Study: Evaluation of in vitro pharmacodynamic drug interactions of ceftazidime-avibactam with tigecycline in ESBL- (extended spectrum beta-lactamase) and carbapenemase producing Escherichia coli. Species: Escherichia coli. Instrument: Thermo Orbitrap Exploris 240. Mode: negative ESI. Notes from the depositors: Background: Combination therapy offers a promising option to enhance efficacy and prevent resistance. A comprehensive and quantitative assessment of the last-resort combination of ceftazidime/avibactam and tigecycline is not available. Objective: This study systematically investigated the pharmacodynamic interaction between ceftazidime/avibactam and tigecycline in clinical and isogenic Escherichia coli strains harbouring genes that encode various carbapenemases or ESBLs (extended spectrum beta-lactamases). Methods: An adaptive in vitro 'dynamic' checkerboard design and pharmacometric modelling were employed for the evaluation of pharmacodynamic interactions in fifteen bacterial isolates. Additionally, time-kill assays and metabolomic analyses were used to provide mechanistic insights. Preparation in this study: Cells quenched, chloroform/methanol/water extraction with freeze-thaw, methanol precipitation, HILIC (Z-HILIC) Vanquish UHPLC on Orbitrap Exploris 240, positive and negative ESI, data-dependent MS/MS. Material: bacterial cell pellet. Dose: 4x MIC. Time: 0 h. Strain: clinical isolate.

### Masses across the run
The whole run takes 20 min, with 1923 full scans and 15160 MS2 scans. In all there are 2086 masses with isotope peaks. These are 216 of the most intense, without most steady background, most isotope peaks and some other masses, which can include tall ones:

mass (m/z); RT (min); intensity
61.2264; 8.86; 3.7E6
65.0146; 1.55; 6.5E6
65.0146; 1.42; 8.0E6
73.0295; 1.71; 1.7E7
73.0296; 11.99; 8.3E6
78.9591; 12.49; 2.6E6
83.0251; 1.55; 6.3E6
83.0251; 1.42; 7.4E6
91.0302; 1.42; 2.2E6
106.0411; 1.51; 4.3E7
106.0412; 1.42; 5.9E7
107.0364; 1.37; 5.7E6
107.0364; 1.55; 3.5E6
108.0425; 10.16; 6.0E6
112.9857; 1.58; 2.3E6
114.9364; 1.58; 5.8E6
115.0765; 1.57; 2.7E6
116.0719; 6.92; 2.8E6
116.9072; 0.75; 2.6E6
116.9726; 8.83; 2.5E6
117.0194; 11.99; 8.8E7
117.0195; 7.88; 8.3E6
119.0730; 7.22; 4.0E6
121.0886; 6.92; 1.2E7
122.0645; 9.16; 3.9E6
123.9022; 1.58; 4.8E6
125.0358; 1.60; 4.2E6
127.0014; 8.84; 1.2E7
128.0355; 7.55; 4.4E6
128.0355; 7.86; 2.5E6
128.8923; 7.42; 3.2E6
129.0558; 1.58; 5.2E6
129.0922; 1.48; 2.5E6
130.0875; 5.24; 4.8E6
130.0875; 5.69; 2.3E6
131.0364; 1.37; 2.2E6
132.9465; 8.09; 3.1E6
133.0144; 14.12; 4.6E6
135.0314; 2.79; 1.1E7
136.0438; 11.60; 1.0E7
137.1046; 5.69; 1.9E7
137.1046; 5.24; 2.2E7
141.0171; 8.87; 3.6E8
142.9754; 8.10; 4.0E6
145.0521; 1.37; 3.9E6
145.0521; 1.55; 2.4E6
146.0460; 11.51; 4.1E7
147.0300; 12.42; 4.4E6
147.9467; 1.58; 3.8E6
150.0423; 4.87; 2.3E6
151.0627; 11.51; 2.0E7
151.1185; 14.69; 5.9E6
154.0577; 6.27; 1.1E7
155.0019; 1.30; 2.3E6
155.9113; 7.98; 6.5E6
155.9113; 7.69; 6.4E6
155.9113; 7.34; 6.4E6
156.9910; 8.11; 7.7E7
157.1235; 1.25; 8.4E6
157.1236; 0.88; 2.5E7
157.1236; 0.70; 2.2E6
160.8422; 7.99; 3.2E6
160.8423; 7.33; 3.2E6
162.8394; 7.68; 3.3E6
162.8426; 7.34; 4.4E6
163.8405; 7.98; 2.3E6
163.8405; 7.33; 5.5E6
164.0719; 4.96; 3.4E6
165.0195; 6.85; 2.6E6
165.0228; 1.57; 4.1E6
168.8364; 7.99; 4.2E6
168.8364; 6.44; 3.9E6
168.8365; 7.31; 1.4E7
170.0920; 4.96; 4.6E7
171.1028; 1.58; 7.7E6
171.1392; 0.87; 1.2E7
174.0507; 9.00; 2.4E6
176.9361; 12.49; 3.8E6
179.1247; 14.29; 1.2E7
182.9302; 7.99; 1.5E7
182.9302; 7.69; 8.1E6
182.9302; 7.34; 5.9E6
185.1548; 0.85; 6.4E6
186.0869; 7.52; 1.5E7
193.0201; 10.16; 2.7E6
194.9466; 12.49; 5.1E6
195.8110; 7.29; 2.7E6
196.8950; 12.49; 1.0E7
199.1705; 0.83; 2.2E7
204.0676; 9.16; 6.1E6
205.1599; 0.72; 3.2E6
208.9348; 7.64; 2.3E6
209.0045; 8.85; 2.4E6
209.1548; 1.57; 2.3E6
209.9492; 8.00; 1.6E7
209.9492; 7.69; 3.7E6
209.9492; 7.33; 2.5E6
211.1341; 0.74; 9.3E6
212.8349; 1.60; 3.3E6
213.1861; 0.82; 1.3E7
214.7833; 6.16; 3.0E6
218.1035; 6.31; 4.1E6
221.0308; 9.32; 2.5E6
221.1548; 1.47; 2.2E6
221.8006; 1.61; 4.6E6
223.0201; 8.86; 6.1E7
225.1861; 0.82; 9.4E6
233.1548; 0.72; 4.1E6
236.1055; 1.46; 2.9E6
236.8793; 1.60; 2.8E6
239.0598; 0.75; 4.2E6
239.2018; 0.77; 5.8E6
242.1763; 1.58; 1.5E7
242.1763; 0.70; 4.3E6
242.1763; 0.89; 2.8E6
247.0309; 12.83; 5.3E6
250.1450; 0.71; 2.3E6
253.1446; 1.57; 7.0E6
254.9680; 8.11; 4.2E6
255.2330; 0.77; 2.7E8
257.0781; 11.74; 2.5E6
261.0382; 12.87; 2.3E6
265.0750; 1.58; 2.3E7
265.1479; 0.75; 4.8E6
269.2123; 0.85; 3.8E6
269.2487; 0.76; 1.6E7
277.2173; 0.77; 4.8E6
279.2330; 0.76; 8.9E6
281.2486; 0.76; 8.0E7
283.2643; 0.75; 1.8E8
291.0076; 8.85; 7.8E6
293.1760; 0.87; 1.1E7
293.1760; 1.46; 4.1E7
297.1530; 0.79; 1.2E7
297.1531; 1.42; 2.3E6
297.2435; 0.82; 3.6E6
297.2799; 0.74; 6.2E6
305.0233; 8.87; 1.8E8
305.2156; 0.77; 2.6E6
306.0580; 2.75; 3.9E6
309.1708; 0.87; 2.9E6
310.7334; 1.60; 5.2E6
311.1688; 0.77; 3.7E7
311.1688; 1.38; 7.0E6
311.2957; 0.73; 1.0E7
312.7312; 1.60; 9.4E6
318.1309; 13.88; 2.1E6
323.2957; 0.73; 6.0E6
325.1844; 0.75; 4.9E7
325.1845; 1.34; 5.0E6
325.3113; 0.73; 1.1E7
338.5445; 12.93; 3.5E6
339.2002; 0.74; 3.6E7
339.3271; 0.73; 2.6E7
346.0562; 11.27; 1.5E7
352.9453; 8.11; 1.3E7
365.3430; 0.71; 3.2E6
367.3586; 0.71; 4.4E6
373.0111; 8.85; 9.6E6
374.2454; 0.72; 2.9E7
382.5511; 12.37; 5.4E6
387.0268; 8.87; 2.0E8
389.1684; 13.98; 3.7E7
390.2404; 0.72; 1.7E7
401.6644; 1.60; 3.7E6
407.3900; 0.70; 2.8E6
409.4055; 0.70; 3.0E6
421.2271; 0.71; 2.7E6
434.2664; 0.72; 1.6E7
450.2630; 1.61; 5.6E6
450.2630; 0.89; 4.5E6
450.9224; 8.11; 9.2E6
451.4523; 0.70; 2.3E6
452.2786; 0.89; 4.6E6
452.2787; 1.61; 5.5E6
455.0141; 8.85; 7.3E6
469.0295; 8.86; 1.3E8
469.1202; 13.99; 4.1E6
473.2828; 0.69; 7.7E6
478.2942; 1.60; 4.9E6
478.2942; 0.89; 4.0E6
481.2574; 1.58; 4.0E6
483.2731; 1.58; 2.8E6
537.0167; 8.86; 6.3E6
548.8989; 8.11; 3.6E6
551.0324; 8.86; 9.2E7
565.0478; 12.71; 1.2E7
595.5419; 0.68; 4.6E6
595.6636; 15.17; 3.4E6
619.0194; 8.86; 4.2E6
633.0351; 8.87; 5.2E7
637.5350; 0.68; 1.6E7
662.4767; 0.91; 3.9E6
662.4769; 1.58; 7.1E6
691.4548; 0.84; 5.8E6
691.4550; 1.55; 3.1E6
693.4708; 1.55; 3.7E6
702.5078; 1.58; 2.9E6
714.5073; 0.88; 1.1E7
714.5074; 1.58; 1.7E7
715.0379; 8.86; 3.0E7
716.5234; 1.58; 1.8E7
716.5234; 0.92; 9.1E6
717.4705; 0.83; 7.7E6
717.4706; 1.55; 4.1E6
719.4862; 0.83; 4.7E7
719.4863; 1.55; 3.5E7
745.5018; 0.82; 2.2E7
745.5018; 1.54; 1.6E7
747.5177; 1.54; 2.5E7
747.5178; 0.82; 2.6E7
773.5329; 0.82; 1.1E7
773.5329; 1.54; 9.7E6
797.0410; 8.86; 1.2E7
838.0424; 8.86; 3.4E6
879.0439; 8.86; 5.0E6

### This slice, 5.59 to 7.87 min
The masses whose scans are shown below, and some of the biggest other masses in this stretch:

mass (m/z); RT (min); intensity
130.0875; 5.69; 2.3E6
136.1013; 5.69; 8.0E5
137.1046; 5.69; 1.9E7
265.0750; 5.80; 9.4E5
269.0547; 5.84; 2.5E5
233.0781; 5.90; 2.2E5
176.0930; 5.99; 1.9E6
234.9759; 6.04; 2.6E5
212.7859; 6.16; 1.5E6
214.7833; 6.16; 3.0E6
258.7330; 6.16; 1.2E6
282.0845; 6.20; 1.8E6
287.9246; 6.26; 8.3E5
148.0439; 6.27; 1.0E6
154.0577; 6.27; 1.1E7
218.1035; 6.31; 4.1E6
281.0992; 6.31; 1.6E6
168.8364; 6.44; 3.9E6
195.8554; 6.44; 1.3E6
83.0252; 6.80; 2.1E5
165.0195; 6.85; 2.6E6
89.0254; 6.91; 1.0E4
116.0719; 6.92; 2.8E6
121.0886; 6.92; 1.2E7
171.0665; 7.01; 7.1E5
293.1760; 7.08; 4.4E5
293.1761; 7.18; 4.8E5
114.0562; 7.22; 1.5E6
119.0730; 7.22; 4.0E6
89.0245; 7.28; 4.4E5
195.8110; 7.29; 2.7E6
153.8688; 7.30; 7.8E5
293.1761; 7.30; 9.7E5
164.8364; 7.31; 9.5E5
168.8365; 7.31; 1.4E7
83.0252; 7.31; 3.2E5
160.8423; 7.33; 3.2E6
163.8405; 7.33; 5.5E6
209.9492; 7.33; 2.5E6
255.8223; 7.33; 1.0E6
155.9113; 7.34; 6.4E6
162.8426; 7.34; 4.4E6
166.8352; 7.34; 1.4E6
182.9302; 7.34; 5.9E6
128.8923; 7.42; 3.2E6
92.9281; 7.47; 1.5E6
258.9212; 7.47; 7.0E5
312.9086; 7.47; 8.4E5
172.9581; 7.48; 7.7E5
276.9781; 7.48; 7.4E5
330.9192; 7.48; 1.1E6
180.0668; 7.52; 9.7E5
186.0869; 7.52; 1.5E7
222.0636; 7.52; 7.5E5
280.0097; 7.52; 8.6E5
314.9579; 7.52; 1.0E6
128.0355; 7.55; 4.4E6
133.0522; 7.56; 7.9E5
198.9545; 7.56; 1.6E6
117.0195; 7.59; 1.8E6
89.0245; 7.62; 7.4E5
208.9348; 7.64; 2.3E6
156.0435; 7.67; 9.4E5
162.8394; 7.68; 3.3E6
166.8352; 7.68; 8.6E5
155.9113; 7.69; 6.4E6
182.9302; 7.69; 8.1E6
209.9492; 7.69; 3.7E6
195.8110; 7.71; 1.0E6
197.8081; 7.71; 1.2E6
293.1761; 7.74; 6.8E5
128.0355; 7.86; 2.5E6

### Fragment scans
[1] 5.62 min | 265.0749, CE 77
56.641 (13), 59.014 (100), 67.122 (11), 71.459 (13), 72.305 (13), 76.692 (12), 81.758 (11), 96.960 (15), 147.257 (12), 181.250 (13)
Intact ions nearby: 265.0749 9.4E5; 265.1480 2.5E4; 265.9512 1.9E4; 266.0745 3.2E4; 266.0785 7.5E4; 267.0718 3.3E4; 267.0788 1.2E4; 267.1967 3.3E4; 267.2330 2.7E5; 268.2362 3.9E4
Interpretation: Ion formula probably C10H17O6S-. A better scan would help confirm this. (p = 0.89).
Peaks:
m/z 59.014 C2H3O2-
m/z 96.960 HO4S- (loss of C10H16O2)

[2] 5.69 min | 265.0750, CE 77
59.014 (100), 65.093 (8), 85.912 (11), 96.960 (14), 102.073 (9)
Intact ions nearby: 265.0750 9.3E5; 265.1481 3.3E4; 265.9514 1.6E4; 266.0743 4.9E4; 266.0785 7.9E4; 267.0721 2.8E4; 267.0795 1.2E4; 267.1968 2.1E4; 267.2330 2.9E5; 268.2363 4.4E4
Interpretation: Ion formula probably C10H17O6S-. (p = 0.62).
Peaks:
m/z 59.014 C2H3O2-
m/z 96.960 HO4S- (loss of C10H16O2)

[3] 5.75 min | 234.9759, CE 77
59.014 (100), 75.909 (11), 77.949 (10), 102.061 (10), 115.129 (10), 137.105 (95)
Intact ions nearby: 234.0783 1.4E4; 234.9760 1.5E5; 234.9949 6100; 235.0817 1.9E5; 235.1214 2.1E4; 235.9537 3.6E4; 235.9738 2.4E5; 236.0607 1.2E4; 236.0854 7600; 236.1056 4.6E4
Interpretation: Likely inorganic or metal-containing ion. A better scan would help confirm this. (p = 0.78) The spectrum may be mixed.

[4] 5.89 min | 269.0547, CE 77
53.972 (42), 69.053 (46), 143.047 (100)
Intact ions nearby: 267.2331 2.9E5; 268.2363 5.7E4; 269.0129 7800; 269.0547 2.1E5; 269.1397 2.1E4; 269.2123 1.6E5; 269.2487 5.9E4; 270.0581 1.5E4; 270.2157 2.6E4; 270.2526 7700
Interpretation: Ion formula C8H14ClN2O6-; adduct and structure open. This ion alone may not settle the call. (p = 0.97).
Peaks:
m/z 143.047 C5H7N2O3- (loss of C3H7ClO3)

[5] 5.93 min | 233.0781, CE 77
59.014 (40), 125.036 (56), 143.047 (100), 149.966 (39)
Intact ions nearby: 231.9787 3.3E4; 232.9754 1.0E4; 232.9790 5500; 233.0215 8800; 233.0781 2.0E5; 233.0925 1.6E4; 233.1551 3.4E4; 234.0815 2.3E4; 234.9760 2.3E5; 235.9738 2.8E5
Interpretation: Ion formula C8H13N2O6-; adduct and structure open. (p = 0.99).
Peaks:
m/z 59.014 C2H3O2- (loss of C6H10N2O4)
m/z 125.036 C5H5N2O2- (loss of C3H8O4)
m/z 143.047 C5H7N2O3- (loss of C3H6O3)

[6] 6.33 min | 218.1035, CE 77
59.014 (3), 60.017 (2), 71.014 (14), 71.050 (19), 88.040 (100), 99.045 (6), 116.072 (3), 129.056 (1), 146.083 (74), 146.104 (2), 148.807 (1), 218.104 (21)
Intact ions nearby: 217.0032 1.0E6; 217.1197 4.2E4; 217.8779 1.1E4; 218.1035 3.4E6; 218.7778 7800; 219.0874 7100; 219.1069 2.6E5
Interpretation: C9H17NO5, seen as [M-H]-. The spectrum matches pantothenic acid, CC(C)(CO)C(O)C(=O)NCCC(=O)O (MSI level 2).
Peaks:
m/z 59.014 C2H3O2- acetate or sugar cross-ring ion
m/z 71.014 C3H3O2- (loss of C6H13NO3)
m/z 71.050 C4H7O- (*C(C)(C)CO)
m/z 88.040 C3H6NO2- (loss of C6H10O3)
m/z 99.045 C5H7O2- (loss of C4H9NO3)
m/z 116.072 C5H10NO2- (loss of C4H6O3)
m/z 129.056 C6H9O3- (*C(=O)C(O)C(C)(C)CO)
m/z 146.083 C6H12NO3- (*NC(=O)C(O)C(C)(C)CO)
m/z 218.104 C9H16NO5- precursor

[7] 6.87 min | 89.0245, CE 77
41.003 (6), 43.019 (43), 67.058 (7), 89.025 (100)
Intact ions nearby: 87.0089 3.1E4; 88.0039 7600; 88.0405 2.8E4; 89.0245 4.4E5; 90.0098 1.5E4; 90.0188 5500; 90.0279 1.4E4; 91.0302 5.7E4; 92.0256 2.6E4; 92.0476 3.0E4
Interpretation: Ion formula C3H5O3-; adduct and structure open. (p = 1.00).
Peaks:
m/z 41.003 C2HO- (loss of CH4O2)
m/z 43.019 C2H3O- (loss of CH2O2)
m/z 89.025 C3H5O3- precursor

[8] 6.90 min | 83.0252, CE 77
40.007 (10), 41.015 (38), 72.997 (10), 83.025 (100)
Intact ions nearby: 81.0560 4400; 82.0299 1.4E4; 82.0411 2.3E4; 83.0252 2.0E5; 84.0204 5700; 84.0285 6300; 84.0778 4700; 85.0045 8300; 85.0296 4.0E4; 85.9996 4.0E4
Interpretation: Ion formula C3H3N2O-; adduct and structure open. (p = 1.00).
Candidates for C3H4N2O [M-H]-, with the chance of each:
1,3-Dihydroimidazol-2-one, O=c1[nH]cc[nH]1 0.28
4H-1,3-oxazol-5-imine, N=C1CN=CO1 0.05
Cyanoacetamide, N#CCC(N)=O 0.05
not listed 0.62

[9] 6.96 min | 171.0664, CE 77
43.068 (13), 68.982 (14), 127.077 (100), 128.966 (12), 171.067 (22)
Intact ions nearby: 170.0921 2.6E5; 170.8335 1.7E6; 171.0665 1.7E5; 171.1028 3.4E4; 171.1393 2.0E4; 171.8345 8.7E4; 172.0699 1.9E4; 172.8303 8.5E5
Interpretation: C8H11O4-; most likely C8H12O4 as [M-H]-. No structure assigned. (p = 0.96).
Candidates for C8H12O4 [M-H]-, with the chance of each:
1,4-Cyclohexanedicarboxylic acid, O=C(O)C1CCC(C(=O)O)CC1 0.30
2,4-dimethylcyclobutane-1,1-dicarboxylic acid, CC1CC(C)C1(C(=O)O)C(=O)O 0.03
not listed 0.67
Peaks:
m/z 127.077 C7H11O2- (loss of CO2)
m/z 171.067 C8H11O4- precursor

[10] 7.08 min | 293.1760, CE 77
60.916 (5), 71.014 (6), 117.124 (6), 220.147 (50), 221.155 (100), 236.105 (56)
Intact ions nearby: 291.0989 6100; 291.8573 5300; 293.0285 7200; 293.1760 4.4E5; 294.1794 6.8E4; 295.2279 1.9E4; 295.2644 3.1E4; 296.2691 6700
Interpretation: Level 4: C17H25O4-.
Peaks:
m/z 71.014 C3H3O2-
m/z 220.147 C14H20O2-•
m/z 221.155 C14H21O2- (loss of C3H4O2)
m/z 236.105 C13H16O4-•

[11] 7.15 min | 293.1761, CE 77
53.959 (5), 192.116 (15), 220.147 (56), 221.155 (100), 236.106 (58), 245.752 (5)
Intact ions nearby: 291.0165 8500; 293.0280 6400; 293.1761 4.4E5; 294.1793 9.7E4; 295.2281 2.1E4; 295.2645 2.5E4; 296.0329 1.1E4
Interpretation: The ion is best explained as C17H25O4-.
Peaks:
m/z 192.116 C12H16O2-•
m/z 220.147 C14H20O2-•
m/z 221.155 C14H21O2- (loss of C3H4O2)
m/z 236.106 C13H16O4-•

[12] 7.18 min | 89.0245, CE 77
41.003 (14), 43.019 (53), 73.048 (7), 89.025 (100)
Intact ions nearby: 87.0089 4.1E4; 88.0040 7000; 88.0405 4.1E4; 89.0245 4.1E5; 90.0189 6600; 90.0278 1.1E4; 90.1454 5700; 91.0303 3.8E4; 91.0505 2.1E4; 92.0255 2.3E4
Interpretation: Ion formula C3H5O3-; adduct and structure open. (p = 1.00).
Peaks:
m/z 41.003 C2HO- (loss of CH4O2)
m/z 43.019 C2H3O- (loss of CH2O2)
m/z 89.025 C3H5O3- precursor

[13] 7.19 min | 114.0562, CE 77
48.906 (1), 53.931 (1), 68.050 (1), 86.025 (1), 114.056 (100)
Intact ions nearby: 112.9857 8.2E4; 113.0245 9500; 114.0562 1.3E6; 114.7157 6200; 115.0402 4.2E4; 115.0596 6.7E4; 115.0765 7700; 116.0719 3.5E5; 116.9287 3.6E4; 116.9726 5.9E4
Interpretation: Ion formula C5H8NO2-; adduct and structure open. (p = 1.00).
Peaks:
m/z 68.050 C4H6N- (loss of CH2O2)
m/z 86.025 C3H4NO2- (loss of C2H4)
m/z 114.056 C5H8NO2- precursor

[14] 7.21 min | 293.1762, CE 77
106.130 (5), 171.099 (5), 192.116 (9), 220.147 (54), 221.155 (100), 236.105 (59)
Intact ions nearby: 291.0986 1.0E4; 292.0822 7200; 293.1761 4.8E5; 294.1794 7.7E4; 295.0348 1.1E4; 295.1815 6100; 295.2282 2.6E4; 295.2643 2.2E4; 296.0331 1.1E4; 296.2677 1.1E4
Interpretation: Formula only (level 4): ion C17H25O4-; adduct uncertain.
Peaks:
m/z 220.147 C14H20O2-•
m/z 221.155 C14H21O2- (loss of C3H4O2)
m/z 236.105 C13H16O4-•

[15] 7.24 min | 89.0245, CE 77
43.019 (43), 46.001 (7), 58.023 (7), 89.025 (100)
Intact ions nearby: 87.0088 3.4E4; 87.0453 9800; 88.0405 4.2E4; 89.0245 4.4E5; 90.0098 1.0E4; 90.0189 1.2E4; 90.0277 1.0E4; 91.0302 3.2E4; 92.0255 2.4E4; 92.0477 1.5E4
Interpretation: Ion formula C3H5O3-; adduct and structure open. (p = 1.00).
Peaks:
m/z 43.019 C2H3O- (loss of CH2O2)
m/z 89.025 C3H5O3- precursor

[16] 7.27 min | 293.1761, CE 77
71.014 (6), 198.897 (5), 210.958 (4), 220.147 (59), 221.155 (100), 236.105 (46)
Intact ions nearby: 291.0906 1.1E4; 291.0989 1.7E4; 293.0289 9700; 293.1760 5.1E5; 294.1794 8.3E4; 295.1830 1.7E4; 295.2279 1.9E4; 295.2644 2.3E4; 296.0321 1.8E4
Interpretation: Formula only (level 4): ion C17H25O4-; adduct uncertain.
Peaks:
m/z 71.014 C3H3O2-
m/z 220.147 C14H20O2-•
m/z 221.155 C14H21O2- (loss of C3H4O2)
m/z 236.105 C13H16O4-•

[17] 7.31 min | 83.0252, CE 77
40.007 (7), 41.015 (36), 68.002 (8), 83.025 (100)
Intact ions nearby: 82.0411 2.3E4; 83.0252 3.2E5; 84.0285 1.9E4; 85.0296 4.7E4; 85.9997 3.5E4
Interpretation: C3H3N2O-; most likely C3H4N2O as [M-H]-. No structure assigned. (p = 0.99).
Candidates for C3H4N2O [M-H]-, with the chance of each:
N-cyanoacetamide, CC(=O)NC#N 0.43
not listed 0.57
Peaks:
m/z 68.002 C2N2O-•
m/z 83.025 C3H3N2O- precursor

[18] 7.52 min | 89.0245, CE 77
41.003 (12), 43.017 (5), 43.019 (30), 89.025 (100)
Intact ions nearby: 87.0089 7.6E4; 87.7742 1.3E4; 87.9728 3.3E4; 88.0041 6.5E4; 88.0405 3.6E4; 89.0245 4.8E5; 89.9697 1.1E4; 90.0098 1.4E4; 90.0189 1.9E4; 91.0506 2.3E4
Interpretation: Ion formula C3H5O3-; adduct and structure open. (p = 1.00). Likely class: Hydroxy acids and derivatives.
Peaks:
m/z 41.003 C2HO- (loss of CH4O2)
m/z 43.019 C2H3O- (loss of CH2O2)
m/z 89.025 C3H5O3- precursor

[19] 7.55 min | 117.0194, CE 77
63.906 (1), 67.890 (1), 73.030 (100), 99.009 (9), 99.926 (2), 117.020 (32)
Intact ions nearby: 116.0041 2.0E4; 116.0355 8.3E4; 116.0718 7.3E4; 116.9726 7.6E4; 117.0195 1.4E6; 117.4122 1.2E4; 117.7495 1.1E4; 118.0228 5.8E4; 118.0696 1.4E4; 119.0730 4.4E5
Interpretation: C4H5O4-; most likely C4H6O4 as [M-H]-. No structure assigned. (p = 0.95).
Candidates for C4H6O4 [M-H]-, with the chance of each:
Succinic acid, O=C(O)CCC(=O)O 0.36
not listed 0.64
Peaks:
m/z 73.030 C3H5O2- (loss of CO2)
m/z 99.009 C4H3O3- (loss of H2O)
m/z 117.020 C4H5O4- precursor

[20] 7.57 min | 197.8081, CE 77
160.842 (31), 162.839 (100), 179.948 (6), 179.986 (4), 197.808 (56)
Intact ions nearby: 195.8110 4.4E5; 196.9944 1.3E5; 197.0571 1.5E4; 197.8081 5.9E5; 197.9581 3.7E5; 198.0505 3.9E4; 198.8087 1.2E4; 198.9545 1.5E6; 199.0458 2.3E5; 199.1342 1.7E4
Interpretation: Likely inorganic or metal-containing ion. (p = 0.65)

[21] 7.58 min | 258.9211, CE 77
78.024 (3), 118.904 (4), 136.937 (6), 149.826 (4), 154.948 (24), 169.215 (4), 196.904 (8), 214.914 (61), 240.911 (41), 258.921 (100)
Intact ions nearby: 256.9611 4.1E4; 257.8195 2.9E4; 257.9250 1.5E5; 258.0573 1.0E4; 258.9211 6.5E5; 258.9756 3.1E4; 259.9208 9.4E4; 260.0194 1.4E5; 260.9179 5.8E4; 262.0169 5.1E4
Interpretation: Likely inorganic or metal-containing ion. (p = 0.80)

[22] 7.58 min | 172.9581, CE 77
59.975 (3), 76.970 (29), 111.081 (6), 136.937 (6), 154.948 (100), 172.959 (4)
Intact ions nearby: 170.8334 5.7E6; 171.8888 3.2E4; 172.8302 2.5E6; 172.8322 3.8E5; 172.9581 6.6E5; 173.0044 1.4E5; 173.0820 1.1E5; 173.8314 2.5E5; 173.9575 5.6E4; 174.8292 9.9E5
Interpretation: Likely inorganic or metal-containing ion. A better scan would help confirm this. (p = 0.78) The spectrum may be mixed.

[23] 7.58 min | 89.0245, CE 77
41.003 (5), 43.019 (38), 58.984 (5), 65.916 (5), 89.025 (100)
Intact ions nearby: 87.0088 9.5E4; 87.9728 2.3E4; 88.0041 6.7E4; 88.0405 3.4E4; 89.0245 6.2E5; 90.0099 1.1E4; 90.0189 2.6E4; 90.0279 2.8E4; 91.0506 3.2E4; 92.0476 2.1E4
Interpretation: Ion formula C3H5O3-; adduct and structure open. (p = 1.00).
Peaks:
m/z 41.003 C2HO- (loss of CH4O2)
m/z 43.019 C2H3O- (loss of CH2O2)
m/z 89.025 C3H5O3- precursor

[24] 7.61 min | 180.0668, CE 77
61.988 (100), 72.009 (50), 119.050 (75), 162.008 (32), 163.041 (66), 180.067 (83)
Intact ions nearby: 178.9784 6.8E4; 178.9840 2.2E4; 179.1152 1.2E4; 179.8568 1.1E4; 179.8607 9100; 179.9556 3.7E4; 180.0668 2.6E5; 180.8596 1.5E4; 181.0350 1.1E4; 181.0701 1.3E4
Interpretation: Ion formula C9H10NO3-; adduct and structure open. (p = 1.00).
Peaks:
m/z 72.009 C2H2NO2- (loss of C7H8O)
m/z 119.050 C8H7O- (loss of CH3NO2)
m/z 163.041 C9H7O3- (loss of NH3)
m/z 180.067 C9H10NO3- precursor

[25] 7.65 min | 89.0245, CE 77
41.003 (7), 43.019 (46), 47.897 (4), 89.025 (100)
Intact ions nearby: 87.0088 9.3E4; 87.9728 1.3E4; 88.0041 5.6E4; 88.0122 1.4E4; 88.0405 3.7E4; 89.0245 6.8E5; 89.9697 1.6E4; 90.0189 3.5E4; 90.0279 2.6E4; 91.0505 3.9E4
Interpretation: Ion formula C3H5O3-; adduct and structure open. (p = 1.00).
Peaks:
m/z 41.003 C2HO- (loss of CH4O2)
m/z 43.019 C2H3O- (loss of CH2O2)
m/z 89.025 C3H5O3- precursor

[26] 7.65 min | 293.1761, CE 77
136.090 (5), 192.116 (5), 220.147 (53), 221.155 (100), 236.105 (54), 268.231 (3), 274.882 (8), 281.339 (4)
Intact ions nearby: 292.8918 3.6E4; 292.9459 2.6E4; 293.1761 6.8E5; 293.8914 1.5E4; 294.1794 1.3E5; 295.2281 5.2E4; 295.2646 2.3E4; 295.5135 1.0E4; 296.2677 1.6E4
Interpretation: Best formula C15H22O2 as [M+CH3COO]-; not identified further.
Peaks:
m/z 220.147 C14H20O2-•
m/z 221.155 C14H21O2- (loss of C3H4O2)
m/z 236.105 C13H16O4-•

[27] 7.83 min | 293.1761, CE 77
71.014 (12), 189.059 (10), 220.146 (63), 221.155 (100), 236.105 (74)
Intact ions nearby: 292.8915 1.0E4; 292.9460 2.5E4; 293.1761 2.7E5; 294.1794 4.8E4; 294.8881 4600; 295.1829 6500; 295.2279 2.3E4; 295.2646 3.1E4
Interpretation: The ion is best explained as C17H25O4-.
Peaks:
m/z 71.014 C3H3O2-
m/z 220.146 C14H20O2-•
m/z 221.155 C14H21O2- (loss of C3H4O2)
m/z 236.105 C13H16O4-•

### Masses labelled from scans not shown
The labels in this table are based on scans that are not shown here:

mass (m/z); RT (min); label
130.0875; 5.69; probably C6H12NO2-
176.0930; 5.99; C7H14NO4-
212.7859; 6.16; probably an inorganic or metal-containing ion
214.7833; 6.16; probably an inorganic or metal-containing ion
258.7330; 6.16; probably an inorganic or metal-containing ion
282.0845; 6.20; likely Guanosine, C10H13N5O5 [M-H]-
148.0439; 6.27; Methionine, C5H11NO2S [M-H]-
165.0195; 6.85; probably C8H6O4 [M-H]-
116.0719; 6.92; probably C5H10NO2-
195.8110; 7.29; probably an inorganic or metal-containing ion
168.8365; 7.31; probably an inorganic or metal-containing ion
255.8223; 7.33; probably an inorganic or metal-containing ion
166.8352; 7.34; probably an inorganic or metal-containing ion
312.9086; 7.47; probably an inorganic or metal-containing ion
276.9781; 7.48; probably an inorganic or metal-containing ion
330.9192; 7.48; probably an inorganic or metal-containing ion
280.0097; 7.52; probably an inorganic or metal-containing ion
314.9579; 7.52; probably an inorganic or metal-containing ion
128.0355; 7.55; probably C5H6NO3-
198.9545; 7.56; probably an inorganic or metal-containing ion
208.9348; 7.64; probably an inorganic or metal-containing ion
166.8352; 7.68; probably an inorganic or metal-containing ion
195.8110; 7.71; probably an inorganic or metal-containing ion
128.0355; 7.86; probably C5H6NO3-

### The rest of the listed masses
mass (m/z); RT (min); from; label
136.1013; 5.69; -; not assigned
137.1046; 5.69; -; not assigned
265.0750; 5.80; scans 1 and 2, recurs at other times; tentatively C10H17O6S- (perhaps background, or a peak's tail)
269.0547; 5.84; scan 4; probably C8H14ClN2O6-
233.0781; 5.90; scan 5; C8H13N2O6-
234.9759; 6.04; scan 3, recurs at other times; probably an inorganic or metal-containing ion (perhaps background, or a peak's tail)
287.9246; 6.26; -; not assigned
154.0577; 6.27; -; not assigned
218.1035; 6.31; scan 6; putatively pantothenic acid, C9H17NO5 [M-H]-
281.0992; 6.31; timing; probably [M+NO3]- of the molecule that gives 218.1035 (putatively pantothenic acid)
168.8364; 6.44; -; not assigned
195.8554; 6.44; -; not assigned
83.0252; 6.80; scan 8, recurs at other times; C3H3N2O- (perhaps background, or a peak's tail)
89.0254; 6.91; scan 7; C3H5O3-
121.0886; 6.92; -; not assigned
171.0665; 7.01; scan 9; probably C8H12O4 [M-H]-
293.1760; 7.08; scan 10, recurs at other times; C17H25O4- (perhaps background, or a peak's tail)
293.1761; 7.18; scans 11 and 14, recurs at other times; C17H25O4- (perhaps background, or a peak's tail)
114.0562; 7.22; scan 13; C5H8NO2-
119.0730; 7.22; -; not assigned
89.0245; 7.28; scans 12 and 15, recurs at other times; C3H5O3- (perhaps background, or a peak's tail)
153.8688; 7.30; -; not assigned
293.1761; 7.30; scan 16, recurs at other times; C17H25O4- (perhaps background, or a peak's tail)
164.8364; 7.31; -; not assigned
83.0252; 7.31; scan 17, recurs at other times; probably C3H4N2O [M-H]- (perhaps background, or a peak's tail)
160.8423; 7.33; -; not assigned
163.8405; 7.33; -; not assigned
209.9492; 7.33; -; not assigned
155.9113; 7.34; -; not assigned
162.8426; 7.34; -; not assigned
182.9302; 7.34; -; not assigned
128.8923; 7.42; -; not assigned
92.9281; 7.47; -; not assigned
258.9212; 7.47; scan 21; probably an inorganic or metal-containing ion
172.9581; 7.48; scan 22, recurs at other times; probably an inorganic or metal-containing ion (perhaps background, or a peak's tail)
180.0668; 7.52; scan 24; C9H10NO3-
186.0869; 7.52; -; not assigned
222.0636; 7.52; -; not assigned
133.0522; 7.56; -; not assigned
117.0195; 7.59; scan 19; probably C4H6O4 [M-H]-
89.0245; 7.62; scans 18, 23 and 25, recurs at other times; C3H5O3- (perhaps background, or a peak's tail)
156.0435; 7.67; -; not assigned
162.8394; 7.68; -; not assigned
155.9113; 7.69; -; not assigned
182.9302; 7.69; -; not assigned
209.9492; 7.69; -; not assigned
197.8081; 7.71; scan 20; probably an inorganic or metal-containing ion
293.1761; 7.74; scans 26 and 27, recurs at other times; probably C15H22O2 [M+CH3COO]- (perhaps background, or a peak's tail)

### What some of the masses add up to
- At 6.31 min, 2 masses probably come from one molecule, putatively pantothenic acid (C9H17NO5): 218.1035 [M-H]- and 281.0992 [M+NO3]-.